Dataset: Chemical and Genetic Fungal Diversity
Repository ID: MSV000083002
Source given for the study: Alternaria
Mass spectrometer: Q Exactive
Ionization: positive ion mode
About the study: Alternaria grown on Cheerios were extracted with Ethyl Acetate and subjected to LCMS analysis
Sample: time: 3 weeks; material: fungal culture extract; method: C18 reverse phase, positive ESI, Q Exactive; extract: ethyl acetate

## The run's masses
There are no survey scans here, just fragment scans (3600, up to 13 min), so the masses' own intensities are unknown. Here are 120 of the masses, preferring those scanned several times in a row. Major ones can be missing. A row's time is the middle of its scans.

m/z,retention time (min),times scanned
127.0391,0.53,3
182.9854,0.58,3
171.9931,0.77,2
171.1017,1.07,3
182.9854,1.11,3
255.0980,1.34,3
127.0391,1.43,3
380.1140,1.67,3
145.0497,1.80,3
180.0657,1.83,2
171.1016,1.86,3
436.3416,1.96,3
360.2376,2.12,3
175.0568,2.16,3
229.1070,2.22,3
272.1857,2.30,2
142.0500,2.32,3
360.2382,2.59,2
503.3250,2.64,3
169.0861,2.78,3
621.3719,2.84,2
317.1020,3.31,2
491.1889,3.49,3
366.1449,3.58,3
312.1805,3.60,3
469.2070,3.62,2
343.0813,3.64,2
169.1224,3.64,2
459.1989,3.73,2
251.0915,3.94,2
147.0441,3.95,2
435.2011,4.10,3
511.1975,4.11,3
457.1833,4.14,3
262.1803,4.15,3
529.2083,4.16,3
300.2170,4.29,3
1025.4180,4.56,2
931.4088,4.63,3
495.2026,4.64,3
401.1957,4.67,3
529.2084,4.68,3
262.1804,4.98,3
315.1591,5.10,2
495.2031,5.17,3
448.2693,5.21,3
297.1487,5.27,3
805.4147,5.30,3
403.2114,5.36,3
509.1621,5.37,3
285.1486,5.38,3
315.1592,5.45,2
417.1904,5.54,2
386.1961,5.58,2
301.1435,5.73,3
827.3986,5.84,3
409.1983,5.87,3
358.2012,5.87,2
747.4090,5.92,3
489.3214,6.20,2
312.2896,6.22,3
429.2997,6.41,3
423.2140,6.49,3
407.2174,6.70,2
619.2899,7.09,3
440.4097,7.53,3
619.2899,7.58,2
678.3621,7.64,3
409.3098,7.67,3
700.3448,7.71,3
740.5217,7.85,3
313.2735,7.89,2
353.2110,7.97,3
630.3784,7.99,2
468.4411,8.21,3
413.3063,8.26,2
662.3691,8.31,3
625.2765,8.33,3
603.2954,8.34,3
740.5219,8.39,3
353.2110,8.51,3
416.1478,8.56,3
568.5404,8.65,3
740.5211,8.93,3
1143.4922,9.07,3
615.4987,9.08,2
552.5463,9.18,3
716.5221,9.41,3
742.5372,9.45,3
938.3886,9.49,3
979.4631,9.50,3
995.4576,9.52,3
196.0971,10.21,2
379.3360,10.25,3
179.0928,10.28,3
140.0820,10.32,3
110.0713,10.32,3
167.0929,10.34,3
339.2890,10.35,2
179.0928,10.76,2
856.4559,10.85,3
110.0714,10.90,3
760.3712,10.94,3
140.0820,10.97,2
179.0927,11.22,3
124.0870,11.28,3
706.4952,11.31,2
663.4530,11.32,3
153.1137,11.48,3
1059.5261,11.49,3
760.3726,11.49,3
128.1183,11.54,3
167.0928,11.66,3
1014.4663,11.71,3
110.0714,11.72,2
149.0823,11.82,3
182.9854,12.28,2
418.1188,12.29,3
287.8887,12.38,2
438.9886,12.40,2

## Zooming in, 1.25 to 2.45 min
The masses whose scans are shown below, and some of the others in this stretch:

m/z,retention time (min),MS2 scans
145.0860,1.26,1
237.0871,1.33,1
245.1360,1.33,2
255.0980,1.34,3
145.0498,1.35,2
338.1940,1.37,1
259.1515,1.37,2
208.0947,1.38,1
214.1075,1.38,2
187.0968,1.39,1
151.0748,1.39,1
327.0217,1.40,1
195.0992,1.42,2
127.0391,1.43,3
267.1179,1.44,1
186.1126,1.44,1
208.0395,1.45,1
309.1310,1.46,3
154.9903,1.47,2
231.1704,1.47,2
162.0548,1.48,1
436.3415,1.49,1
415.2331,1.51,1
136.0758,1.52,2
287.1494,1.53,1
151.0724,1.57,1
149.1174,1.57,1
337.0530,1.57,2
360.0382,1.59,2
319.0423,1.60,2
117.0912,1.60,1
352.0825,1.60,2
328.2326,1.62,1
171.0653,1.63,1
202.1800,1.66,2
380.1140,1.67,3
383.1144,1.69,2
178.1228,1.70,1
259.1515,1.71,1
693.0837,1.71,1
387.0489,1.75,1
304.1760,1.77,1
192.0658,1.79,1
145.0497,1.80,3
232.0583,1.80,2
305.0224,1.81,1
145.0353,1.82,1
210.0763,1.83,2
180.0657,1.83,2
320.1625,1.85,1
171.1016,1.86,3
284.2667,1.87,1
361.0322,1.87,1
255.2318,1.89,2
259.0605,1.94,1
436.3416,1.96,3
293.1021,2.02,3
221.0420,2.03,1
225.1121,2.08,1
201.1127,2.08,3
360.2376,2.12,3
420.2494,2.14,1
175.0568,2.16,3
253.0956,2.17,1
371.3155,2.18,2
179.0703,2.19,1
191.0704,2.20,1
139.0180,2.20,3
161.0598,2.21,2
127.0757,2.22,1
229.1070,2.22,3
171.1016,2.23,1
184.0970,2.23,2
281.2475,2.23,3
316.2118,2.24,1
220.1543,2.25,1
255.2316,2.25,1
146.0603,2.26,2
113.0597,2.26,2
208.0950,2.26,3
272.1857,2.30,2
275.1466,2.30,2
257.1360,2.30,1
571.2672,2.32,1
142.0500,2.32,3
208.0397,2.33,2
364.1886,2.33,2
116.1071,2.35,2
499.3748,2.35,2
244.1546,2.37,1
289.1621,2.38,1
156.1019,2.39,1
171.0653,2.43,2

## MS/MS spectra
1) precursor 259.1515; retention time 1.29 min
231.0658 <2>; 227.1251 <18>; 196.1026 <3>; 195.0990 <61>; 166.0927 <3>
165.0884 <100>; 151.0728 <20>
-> Likely formula C9H18N6O3 ([M+H]+, ion C9H19N6O3+). Confidence 0.97. Class: Triazines.
Structure candidates for C9H18N6O3 [M+H]+, most likely first:
COCNc1nc(NCOC)nc(NCOC)n1, p=45%
COCNc1nc(N)nc(N(COC)COC)n1, p=24%
none of these, p=31%
Annotated peaks:
227.1251: C8H15N6O2+ (loss of CH4O)
195.0990: C7H11N6O+
165.0884: C6H9N6+

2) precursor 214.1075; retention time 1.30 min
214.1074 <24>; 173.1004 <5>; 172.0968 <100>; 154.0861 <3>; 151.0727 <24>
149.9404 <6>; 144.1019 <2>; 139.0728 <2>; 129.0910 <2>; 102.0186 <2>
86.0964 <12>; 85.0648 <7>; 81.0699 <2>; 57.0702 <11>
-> Ion formula C10H16NO4+; adduct and structure open. Confidence 1.00.
Annotated peaks:
214.1074: C10H16NO4+ precursor
172.0968: C8H14NO3+ (loss of C2H2O)
86.0964: C5H12N+
85.0648: C5H9O+
57.0702: C4H9+

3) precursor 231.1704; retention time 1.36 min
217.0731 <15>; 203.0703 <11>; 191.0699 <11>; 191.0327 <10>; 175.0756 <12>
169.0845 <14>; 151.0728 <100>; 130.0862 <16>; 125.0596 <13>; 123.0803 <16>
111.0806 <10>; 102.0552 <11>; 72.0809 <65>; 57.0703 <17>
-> Ion formula C11H23N2O3+; adduct and structure open. A better scan would help confirm this.

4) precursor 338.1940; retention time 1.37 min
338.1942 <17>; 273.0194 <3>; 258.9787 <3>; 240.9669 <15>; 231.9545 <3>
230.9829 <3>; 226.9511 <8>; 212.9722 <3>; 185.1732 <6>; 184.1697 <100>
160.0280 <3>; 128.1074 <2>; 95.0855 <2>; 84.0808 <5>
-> Likely formula C16H29NO5 ([M+Na]+, ion C16H29NNaO5+). Another ion of the same compound would help confirm this. Confidence 0.88.
Annotated peaks:
338.1942: C16H29NNaO5+ precursor
184.1697: C11H22NO+
84.0808: C5H10N+

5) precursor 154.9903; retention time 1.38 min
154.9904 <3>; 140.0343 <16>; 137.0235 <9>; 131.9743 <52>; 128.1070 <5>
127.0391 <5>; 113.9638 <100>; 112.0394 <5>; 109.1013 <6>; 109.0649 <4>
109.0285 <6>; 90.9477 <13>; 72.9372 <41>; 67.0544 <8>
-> Likely iron adduct ion: FeC4H7N2O+. Confidence 0.93.

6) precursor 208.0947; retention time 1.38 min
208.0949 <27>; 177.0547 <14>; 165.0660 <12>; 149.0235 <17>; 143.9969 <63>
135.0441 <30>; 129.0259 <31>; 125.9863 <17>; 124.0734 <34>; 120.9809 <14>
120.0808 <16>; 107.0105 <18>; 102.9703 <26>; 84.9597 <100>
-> Ion formula probably C9H15NNaO3+. Another ion of the same compound would help confirm this. Some main peaks are unassigned, so the spectrum may be mixed.

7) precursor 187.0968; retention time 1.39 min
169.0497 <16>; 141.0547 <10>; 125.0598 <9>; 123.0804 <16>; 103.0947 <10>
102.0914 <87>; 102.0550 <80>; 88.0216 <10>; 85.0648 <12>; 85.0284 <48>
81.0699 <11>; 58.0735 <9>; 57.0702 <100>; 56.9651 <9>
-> Ion formula probably C9H15O4+. Confidence 0.61.
Annotated peaks:
141.0547: C7H9O3+ (loss of C2H6O)
125.0598: C7H9O2+ (loss of C2H6O2)
123.0804: C8H11O+ (loss of CH2O2 + H2O)
85.0648: C5H9O+
85.0284: C4H5O2+
81.0699: C6H9+
57.0702: C4H9+

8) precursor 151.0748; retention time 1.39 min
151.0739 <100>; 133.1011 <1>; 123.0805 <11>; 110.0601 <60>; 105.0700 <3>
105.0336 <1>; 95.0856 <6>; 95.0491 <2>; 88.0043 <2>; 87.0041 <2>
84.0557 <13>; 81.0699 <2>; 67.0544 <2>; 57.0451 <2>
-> Mass differences fit CO to 123.0805. Low-mass fragments fit 123.0805 C8H11O+, 110.0601 C6H8NO+, 105.0700 C8H9+, 95.0856 C7H11+, 84.0557 C3H6N3+.

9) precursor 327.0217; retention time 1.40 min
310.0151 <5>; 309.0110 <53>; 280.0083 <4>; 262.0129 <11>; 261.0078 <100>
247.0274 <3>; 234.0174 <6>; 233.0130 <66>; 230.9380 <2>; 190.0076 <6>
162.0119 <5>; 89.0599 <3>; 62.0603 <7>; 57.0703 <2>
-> Tentatively Hirudonucleodisulfide b, CSc1c(C(O)CO)sc2nc3[nH]c(=O)[nH]c(=O)c3nc12 (C11H10N4O4S2, [M+H]+). Confidence 0.69.
Structure candidates for C11H10N4O4S2 [M+H]+, most likely first:
Hirudonucleodisulfide b, CSc1c(C(O)CO)sc2nc3[nH]c(=O)[nH]c(=O)c3nc12, p=69%
none of these, p=31%
Annotated peaks:
309.0110: C11H9N4O3S2+ (loss of H2O)
233.0130: C9H5N4O2S+ (loss of C2H6O2S)
162.0119: C7H4N3S+

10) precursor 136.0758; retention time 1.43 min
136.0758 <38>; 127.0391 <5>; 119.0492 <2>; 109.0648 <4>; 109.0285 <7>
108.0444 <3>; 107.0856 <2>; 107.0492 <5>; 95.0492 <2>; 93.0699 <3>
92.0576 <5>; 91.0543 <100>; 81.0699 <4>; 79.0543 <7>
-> Ion formula C8H10NO+; adduct and structure open. Confidence 1.00.
Annotated peaks:
136.0758: C8H10NO+ precursor
107.0492: C7H7O+ (loss of CH3N)
91.0543: C7H7+ (loss of CH3NO)
79.0543: C6H7+ (loss of C2H3NO)

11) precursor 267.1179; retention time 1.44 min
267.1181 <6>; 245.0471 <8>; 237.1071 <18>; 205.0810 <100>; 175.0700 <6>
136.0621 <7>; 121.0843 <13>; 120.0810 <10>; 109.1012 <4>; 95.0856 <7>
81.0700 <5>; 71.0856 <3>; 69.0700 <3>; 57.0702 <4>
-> Likely formula C8H16N6O3 ([M+Na]+, ion C8H16N6NaO3+). A better scan would help confirm this. Confidence 0.73.
Structure candidates for C8H16N6O3 [M+Na]+, most likely first:
COCN(COC)c1nc(N)nc(NCO)n1, p=34%
COCNc1nc(NCO)nc(NCOC)n1, p=7%
COCNc1nc(N)nc(N(CO)COC)n1, p=4%
none of these, p=55%
Annotated peaks:
267.1181: C8H16N6NaO3+ precursor
237.1071: C7H14N6NaO2+ (loss of CH2O)
205.0810: C6H10N6NaO+ (loss of C2H6O2)
136.0621: C5H6N5+
57.0702: C4H9+

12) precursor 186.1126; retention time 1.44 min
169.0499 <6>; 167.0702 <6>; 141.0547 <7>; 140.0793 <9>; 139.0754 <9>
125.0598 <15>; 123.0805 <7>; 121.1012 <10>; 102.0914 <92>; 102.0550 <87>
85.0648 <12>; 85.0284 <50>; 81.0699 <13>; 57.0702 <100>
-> Likely formula C9H15NO3 ([M+H]+, ion C9H16NO3+). Confidence 0.82.
Structure candidates for C9H15NO3 [M+H]+, most likely first:
CC(=O)CC(=O)NC(=O)CC(C)C (in silico), p=7%
2-methyl-N-(3-oxobutanoyl)butanamide, CCC(C)C(=O)NC(=O)CC(C)=O, p=6%
N-(3-oxobutanoyl)pentanamide, CCCCC(=O)NC(=O)CC(C)=O, p=4%
none of these, p=83%
Annotated peaks:
141.0547: C7H9O3+ (loss of C2H7N)
139.0754: C8H11O2+ (loss of CH5NO)
125.0598: C7H9O2+ (loss of C2H7NO)
123.0805: C8H11O+ (loss of CH5NO2)
102.0914: C5H12NO+ (loss of C4H4O2)
102.0550: C4H8NO2+ (loss of C5H8O)
85.0648: C5H9O+
85.0284: C4H5O2+
81.0699: C6H9+
57.0702: C4H9+

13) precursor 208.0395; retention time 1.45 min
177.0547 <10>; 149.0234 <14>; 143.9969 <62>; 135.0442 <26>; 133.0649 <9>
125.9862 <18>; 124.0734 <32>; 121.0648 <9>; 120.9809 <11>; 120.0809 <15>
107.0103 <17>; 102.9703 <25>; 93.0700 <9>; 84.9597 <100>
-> Reads as inorganic or metal-containing ion. A better scan would help confirm this. Confidence 0.78.

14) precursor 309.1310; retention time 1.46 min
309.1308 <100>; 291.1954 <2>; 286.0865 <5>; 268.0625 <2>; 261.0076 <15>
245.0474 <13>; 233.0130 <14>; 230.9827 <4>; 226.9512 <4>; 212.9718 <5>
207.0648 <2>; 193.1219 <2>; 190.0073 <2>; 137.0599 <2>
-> Ion formula probably C14H22NaO6+. A better scan would help confirm this.

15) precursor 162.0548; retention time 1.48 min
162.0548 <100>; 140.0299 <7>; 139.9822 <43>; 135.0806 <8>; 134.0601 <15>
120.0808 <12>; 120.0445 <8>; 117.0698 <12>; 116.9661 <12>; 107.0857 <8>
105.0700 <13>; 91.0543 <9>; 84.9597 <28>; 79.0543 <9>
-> Ion formula probably C9H8NO2+.

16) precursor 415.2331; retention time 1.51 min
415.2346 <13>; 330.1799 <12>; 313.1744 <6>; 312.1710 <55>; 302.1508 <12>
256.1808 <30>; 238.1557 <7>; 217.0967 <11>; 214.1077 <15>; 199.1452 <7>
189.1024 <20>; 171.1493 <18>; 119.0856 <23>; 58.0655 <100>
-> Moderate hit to Tentoxin, CC(C)CC1NC(=O)C(C)N(C)C(=O)CNC(=O)C(=Cc2ccccc2)N(C)C1=O; C22H30N4O4 as [M+H]+. The formula is firmer than the structure.
Annotated peaks:
415.2346: C22H31N4O4+ precursor
312.1710: C18H22N3O2+
302.1508: C16H20N3O3+
256.1808: C16H22N3+
238.1557: C12H20N3O2+
217.0967: C12H13N2O2+
199.1452: C10H19N2O2+
189.1024: C11H13N2O+
171.1493: C9H19N2O+
58.0655: C3H8N+

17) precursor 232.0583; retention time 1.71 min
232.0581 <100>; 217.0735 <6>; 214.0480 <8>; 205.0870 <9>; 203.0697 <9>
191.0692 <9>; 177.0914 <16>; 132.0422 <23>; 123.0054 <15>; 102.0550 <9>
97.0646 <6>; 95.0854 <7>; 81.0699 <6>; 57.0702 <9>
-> Likely formula C10H11NO4 ([M+Na]+, ion C10H11NNaO4+). Confidence 0.98.
Annotated peaks:
232.0581: C10H11NNaO4+ precursor
214.0480: C10H9NNaO3+ (loss of H2O)
132.0422: C6H7NNaO+
123.0054: C4H4NaO3+
102.0550: C4H8NO2+
97.0646: C6H9O+
95.0854: C7H11+
81.0699: C6H9+
57.0702: C4H9+

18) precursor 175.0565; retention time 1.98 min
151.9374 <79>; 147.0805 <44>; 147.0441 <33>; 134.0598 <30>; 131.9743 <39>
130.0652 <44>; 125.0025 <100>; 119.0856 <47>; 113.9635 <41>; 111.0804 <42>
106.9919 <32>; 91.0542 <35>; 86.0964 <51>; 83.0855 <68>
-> Low-mass fragments fit 91.0542 C7H7+. Commonly read as 91.0542 (benzyl or tropylium), though other structures fit.

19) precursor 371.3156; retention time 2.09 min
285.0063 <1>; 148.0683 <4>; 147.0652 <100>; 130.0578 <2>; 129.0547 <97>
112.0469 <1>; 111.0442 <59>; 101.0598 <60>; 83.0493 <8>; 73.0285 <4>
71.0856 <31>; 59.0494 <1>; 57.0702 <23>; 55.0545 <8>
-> Level 2: Di(2-ethylhexyl) adipate | C22H42O4 | [M+H]+ | CCCCC(CC)COC(=O)CCCCC(=O)OCC(CC)CCCC.
Annotated peaks:
147.0652: C6H11O4+
129.0547: C6H9O3+
111.0442: C6H7O2+
101.0598: C5H9O2+
83.0493: C5H7O+
71.0856: C5H11+
57.0702: C4H9+
55.0545: C4H7+

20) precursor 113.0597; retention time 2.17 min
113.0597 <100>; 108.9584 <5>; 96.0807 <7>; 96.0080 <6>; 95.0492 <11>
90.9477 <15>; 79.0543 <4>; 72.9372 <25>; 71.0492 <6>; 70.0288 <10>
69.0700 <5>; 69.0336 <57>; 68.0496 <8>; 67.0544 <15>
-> Ion formula C6H9O2+; adduct and structure open. Confidence 1.00.
Structure candidates for C6H10O3 [M+H-H2O]+, most likely first:
(Hydroxyethyl)methacrylate, C=C(C)C(=O)OCCO, p=14%
none of these, p=86%
Annotated peaks:
113.0597: C6H9O2+ precursor
95.0492: C6H7O+ (loss of H2O)
71.0492: C4H7O+ (loss of C2H2O)
69.0700: C5H9+ (loss of CO2)
69.0336: C4H5O+ (loss of C2H4O)
67.0544: C5H7+ (loss of CH2O2)

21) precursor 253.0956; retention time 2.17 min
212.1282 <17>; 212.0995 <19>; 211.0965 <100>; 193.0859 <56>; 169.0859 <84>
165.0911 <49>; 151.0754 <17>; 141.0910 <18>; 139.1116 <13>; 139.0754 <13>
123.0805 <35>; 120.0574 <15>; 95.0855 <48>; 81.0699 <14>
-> Low-mass fragments fit 141.0910 C8H13O2+, 123.0805 C8H11O+, 95.0855 C7H11+, 81.0699 C6H9+.

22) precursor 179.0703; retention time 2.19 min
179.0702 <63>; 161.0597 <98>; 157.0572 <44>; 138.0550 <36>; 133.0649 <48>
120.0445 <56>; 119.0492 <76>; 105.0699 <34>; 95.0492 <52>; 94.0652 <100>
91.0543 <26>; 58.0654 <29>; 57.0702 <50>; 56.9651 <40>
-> Likely formula C10H10O3 ([M+H]+, ion C10H11O3+).

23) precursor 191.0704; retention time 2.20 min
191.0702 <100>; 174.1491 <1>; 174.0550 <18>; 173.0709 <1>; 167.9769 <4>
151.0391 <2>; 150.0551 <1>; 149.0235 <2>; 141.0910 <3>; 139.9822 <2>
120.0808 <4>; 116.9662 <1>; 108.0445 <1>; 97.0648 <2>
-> Low-mass fragments fit 141.0910 C8H13O2+, 97.0648 C6H9O+.

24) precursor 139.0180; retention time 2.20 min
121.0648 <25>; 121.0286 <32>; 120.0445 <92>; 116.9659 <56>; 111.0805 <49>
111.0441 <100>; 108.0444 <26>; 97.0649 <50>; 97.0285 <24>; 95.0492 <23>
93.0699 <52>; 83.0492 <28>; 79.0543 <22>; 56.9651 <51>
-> Unassigned.

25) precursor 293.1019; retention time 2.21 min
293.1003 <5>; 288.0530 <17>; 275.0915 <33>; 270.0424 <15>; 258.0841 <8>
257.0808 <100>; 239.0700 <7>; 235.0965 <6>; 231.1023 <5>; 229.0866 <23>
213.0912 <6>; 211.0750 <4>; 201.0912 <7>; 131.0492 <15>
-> Level 3: C15H16O6 | [M+H]+ | Altenuene or isomer | C1(=O)OC2(C)CC(O)C(O)C=C2c2cc(OC)cc(O)c21.
Annotated peaks:
293.1003: C15H17O6+ precursor
275.0915: C15H15O5+ (loss of H2O)
257.0808: C15H13O4+ (loss of 2 H2O)
239.0700: C15H11O3+ (loss of 3 H2O)
231.1023: C14H15O3+ (loss of CH2O3)
229.0866: C14H13O3+ (loss of CH2O2 + H2O)
213.0912: C14H13O2+ (loss of CH4O4)
211.0750: C14H11O2+
201.0912: C13H13O2+ (loss of C2H4O4)

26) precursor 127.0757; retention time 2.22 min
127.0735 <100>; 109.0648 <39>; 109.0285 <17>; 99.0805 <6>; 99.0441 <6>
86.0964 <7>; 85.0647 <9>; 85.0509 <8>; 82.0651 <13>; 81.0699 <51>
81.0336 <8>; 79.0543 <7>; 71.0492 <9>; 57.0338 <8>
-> Mass differences fit H2O to 109.0648, C2H2O to 85.0647, CH2O2 to 81.0699, C2H6O to 81.0336. Low-mass fragments fit 109.0648 C7H9O+, 99.0805 C6H11O+, 99.0441 C5H7O2+, 85.0647 C5H9O+, 82.0651 C5H8N+, 81.0699 C6H9+, 81.0336 C5H5O+, 79.0543 C6H7+, 71.0492 C4H7O+, 57.0338 C3H5O+.

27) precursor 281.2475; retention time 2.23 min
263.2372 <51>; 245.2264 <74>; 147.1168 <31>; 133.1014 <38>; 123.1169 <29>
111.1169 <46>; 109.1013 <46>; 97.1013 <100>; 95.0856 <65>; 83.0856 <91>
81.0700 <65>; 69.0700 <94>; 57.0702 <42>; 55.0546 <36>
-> Ion formula C18H33O2+; adduct and structure open. Confidence 1.00. Class: Fatty Acyls.
Annotated peaks:
263.2372: C18H31O+ (loss of H2O)
245.2264: C18H29+ (loss of 2 H2O)
147.1168: C11H15+
133.1014: C10H13+
123.1169: C9H15+
111.1169: C8H15+
109.1013: C8H13+
97.1013: C7H13+
95.0856: C7H11+
83.0856: C6H11+
81.0700: C6H9+
69.0700: C5H9+
57.0702: C4H9+
55.0546: C4H7+

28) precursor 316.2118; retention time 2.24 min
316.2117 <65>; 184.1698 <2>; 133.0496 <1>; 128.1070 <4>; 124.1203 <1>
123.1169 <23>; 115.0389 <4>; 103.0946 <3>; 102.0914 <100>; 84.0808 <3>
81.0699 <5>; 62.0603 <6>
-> Likely formula C16H29NO5 ([M+H]+, ion C16H30NO5+). Confidence 0.92.
Structure candidates for C16H29NO5 [M+H]+, most likely first:
COC(=O)CCC(=O)OCCN1C(C)(C)CC(O)CC1(C)C, p=11%
CC1(C)CC(OC(=O)CCCC(=O)O)CC(C)(C)N1CCO (in silico), p=3%
COC(=O)CCC(=O)OC1CC(C)(C)N(CCO)C(C)(C)C1 (in silico), p=3%
none of these, p=83%
Annotated peaks:
316.2117: C16H30NO5+ precursor
123.1169: C9H15+
102.0914: C5H12NO+
81.0699: C6H9+
62.0603: C2H8NO+

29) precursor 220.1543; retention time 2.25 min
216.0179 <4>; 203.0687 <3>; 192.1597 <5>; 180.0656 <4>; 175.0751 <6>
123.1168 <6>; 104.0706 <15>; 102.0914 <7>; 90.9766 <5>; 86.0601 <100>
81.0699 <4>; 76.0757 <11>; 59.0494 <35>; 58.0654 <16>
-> Ion formula C10H22NO4+; adduct and structure open. Confidence 1.00.
Annotated peaks:
192.1597: C9H22NO3+ (loss of CO)
123.1168: C9H15+
104.0706: C4H10NO2+
102.0914: C5H12NO+
86.0601: C4H8NO+
76.0757: C3H10NO+
59.0494: C3H7O+
58.0654: C3H8N+

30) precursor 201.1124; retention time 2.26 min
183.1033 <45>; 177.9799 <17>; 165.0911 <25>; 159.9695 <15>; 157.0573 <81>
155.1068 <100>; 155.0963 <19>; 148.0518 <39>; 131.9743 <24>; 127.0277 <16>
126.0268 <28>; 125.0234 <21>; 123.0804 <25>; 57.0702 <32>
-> Likely formula C10H16O4 ([M+H]+, ion C10H17O4+).

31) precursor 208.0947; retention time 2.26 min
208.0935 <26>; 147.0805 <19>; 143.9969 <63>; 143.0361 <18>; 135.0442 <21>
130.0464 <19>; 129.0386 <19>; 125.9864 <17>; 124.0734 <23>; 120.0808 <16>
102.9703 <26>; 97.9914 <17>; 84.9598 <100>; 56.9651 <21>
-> Ion formula probably C9H15NNaO3+. Another ion of the same compound would help confirm this. Some main peaks are unassigned, so the spectrum may be mixed.

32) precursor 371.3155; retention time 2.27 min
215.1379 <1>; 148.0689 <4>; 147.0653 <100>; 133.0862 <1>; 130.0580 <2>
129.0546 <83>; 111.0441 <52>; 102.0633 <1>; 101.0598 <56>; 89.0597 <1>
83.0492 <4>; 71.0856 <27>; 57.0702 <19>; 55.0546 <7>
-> Neutral formula C22H42O4 ([M+H]+); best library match Di(2-ethylhexyl) adipate, SMILES CCCCC(CC)COC(=O)CCCCC(=O)OCC(CC)CCCC.
Annotated peaks:
147.0653: C6H11O4+
129.0546: C6H9O3+
111.0441: C6H7O2+
101.0598: C5H9O2+
83.0492: C5H7O+
71.0856: C5H11+
57.0702: C4H9+
55.0546: C4H7+

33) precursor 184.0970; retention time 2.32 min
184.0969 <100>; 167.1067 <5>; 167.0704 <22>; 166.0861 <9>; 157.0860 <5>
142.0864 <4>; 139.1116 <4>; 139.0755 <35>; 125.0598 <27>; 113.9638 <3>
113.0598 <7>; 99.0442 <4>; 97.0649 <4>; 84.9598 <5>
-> Ion formula C9H14NO3+; adduct and structure open. Confidence 1.00.
Annotated peaks:
184.0969: C9H14NO3+ precursor
167.0704: C9H11O3+ (loss of NH3)
166.0861: C9H12NO2+ (loss of H2O)
157.0860: C8H13O3+ (loss of HCN)
142.0864: C7H12NO2+ (loss of C2H2O)
139.0755: C8H11O2+ (loss of CH3NO)
125.0598: C7H9O2+ (loss of C2H5NO)
113.0598: C6H9O2+ (loss of C3H5NO)
99.0442: C5H7O2+ (loss of C4H7NO)
97.0649: C6H9O+ (loss of C3H5NO2)

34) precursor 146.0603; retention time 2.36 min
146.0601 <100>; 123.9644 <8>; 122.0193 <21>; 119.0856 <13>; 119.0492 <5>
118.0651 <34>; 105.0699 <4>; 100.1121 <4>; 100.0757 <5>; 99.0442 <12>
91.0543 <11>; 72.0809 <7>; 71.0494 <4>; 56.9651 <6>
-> Ion formula probably C9H8NO+.

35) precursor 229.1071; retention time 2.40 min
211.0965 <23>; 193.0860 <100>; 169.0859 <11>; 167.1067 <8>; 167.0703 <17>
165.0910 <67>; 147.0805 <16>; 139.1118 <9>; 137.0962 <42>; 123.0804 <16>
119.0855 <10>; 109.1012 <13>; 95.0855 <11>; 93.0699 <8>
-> Likely formula C11H16O5 ([M+H]+, ion C11H17O5+). Confidence 0.99.
Annotated peaks:
211.0965: C11H15O4+ (loss of H2O)
193.0860: C11H13O3+ (loss of 2 H2O)
169.0859: C9H13O3+ (loss of C2H4O2)
167.1067: C10H15O2+ (loss of CH2O3)
167.0703: C9H11O3+ (loss of C2H6O2)
165.0910: C10H13O2+ (loss of CH2O2 + H2O)
147.0805: C10H11O+
139.1118: C9H15O+ (loss of C2H2O4)
137.0962: C9H13O+ (loss of C2H4O4)
123.0804: C8H11O+
119.0855: C9H11+
109.1012: C8H13+
95.0855: C7H11+
93.0699: C7H9+

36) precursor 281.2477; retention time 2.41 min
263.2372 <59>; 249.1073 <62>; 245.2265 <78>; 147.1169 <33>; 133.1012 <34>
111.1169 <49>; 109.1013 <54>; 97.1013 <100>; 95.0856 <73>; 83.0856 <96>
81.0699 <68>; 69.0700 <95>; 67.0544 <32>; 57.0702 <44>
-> Ion formula C18H33O2+; adduct and structure open. Confidence 1.00. Class: Fatty Acyls.
Annotated peaks:
263.2372: C18H31O+ (loss of H2O)
245.2265: C18H29+ (loss of 2 H2O)
147.1169: C11H15+
133.1012: C10H13+
111.1169: C8H15+
109.1013: C8H13+
97.1013: C7H13+
95.0856: C7H11+
83.0856: C6H11+
81.0699: C6H9+
69.0700: C5H9+
67.0544: C5H7+
57.0702: C4H9+

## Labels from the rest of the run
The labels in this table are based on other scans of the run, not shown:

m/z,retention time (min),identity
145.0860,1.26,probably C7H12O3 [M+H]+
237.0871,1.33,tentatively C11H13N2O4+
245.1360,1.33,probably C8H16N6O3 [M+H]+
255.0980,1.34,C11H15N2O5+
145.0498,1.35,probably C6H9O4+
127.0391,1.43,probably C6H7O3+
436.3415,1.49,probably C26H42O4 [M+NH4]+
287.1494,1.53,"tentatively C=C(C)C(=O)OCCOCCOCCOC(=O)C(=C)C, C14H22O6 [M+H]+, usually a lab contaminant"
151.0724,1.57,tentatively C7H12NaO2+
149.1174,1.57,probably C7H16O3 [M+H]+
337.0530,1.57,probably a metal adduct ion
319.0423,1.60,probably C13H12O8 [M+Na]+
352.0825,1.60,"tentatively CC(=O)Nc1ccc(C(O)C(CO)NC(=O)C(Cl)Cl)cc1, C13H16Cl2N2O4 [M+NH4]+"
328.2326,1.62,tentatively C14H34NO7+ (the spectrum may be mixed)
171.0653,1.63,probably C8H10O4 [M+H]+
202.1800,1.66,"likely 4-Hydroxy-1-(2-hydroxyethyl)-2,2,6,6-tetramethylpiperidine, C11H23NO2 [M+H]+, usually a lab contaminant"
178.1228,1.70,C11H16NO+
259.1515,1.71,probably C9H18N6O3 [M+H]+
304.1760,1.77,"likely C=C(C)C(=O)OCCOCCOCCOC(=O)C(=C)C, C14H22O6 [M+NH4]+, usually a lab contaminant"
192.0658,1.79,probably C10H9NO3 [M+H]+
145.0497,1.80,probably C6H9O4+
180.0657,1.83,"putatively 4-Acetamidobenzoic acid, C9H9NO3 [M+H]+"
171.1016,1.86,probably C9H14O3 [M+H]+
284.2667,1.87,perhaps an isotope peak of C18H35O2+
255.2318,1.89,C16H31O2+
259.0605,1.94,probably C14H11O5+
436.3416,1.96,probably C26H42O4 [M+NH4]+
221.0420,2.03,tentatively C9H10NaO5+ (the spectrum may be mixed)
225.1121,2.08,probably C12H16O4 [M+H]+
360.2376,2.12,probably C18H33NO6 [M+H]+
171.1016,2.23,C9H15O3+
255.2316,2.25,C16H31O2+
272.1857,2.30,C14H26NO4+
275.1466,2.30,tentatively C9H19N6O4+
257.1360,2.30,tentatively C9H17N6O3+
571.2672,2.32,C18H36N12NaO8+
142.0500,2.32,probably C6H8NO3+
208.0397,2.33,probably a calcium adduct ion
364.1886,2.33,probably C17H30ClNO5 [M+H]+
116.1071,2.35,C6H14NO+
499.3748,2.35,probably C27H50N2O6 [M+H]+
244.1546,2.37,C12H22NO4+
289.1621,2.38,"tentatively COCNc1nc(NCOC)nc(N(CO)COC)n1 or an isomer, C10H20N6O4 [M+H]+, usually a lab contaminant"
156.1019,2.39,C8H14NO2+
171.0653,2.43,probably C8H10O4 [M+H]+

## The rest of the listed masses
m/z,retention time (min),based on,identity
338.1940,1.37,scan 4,probably C16H29NO5 [M+Na]+
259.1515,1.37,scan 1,probably C9H18N6O3 [M+H]+
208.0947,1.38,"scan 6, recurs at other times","tentatively C9H15NNaO3+ (the spectrum may be mixed) (perhaps background, or a peak's tail)"
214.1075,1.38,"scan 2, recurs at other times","C10H16NO4+ (perhaps background, or a peak's tail)"
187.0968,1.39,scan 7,tentatively C9H15O4+
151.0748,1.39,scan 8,unlabelled
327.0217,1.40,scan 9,"tentatively Hirudonucleodisulfide b, C11H10N4O4S2 [M+H]+"
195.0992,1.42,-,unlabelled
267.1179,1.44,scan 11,probably C8H16N6O3 [M+Na]+
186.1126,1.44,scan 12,probably C9H15NO3 [M+H]+
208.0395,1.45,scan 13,probably an inorganic or metal-containing ion
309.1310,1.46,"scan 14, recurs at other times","tentatively C14H22NaO6+ (perhaps background, or a peak's tail)"
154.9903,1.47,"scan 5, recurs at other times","probably an iron adduct ion (perhaps background, or a peak's tail)"
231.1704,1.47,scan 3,probably C11H23N2O3+
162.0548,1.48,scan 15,tentatively C9H8NO2+
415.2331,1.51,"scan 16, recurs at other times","tentatively Tentoxin or an isomer, C22H30N4O4 [M+H]+ (perhaps background, or a peak's tail)"
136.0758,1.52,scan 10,C8H10NO+
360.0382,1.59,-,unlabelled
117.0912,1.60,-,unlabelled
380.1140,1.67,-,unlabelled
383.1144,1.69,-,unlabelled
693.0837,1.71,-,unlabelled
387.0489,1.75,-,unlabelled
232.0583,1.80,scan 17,probably C10H11NO4 [M+Na]+
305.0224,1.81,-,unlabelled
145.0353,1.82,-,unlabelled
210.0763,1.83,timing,probably [M+H]+ of the molecule that gives 232.0583 (C10H11NO4)
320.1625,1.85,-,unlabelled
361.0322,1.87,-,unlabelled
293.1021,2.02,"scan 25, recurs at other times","tentatively Altenuene or an isomer, C15H16O6 [M+H]+ (perhaps background, or a peak's tail)"
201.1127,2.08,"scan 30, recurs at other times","probably C10H16O4 [M+H]+ (perhaps background, or a peak's tail)"
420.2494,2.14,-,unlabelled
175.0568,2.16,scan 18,unlabelled
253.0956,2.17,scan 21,unlabelled
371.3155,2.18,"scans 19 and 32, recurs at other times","putatively Di(2-ethylhexyl) adipate, C22H42O4 [M+H]+, usually a lab contaminant (perhaps background, or a peak's tail)"
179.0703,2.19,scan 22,probably C10H10O3 [M+H]+
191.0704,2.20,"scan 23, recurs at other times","unlabelled (perhaps background, or a peak's tail)"
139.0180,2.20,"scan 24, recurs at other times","unlabelled (perhaps background, or a peak's tail)"
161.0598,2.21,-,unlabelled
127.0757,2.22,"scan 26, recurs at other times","unlabelled (perhaps background, or a peak's tail)"
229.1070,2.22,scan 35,probably C11H16O5 [M+H]+
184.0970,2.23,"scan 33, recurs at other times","C9H14NO3+ (perhaps background, or a peak's tail)"
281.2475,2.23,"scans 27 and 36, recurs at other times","C18H33O2+ (perhaps background, or a peak's tail)"
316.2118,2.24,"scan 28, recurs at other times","probably C16H29NO5 [M+H]+ (perhaps background, or a peak's tail)"
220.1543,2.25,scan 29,C10H22NO4+
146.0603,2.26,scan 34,tentatively C9H8NO+
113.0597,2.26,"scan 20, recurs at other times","C6H9O2+ (perhaps background, or a peak's tail)"
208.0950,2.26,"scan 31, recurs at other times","tentatively C9H15NNaO3+ (the spectrum may be mixed) (perhaps background, or a peak's tail)"

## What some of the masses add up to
- At 1.80 min, 2 masses probably come from one molecule, C10H11NO4: 232.0583 [M+Na]+ and 210.0763 [M+H]+.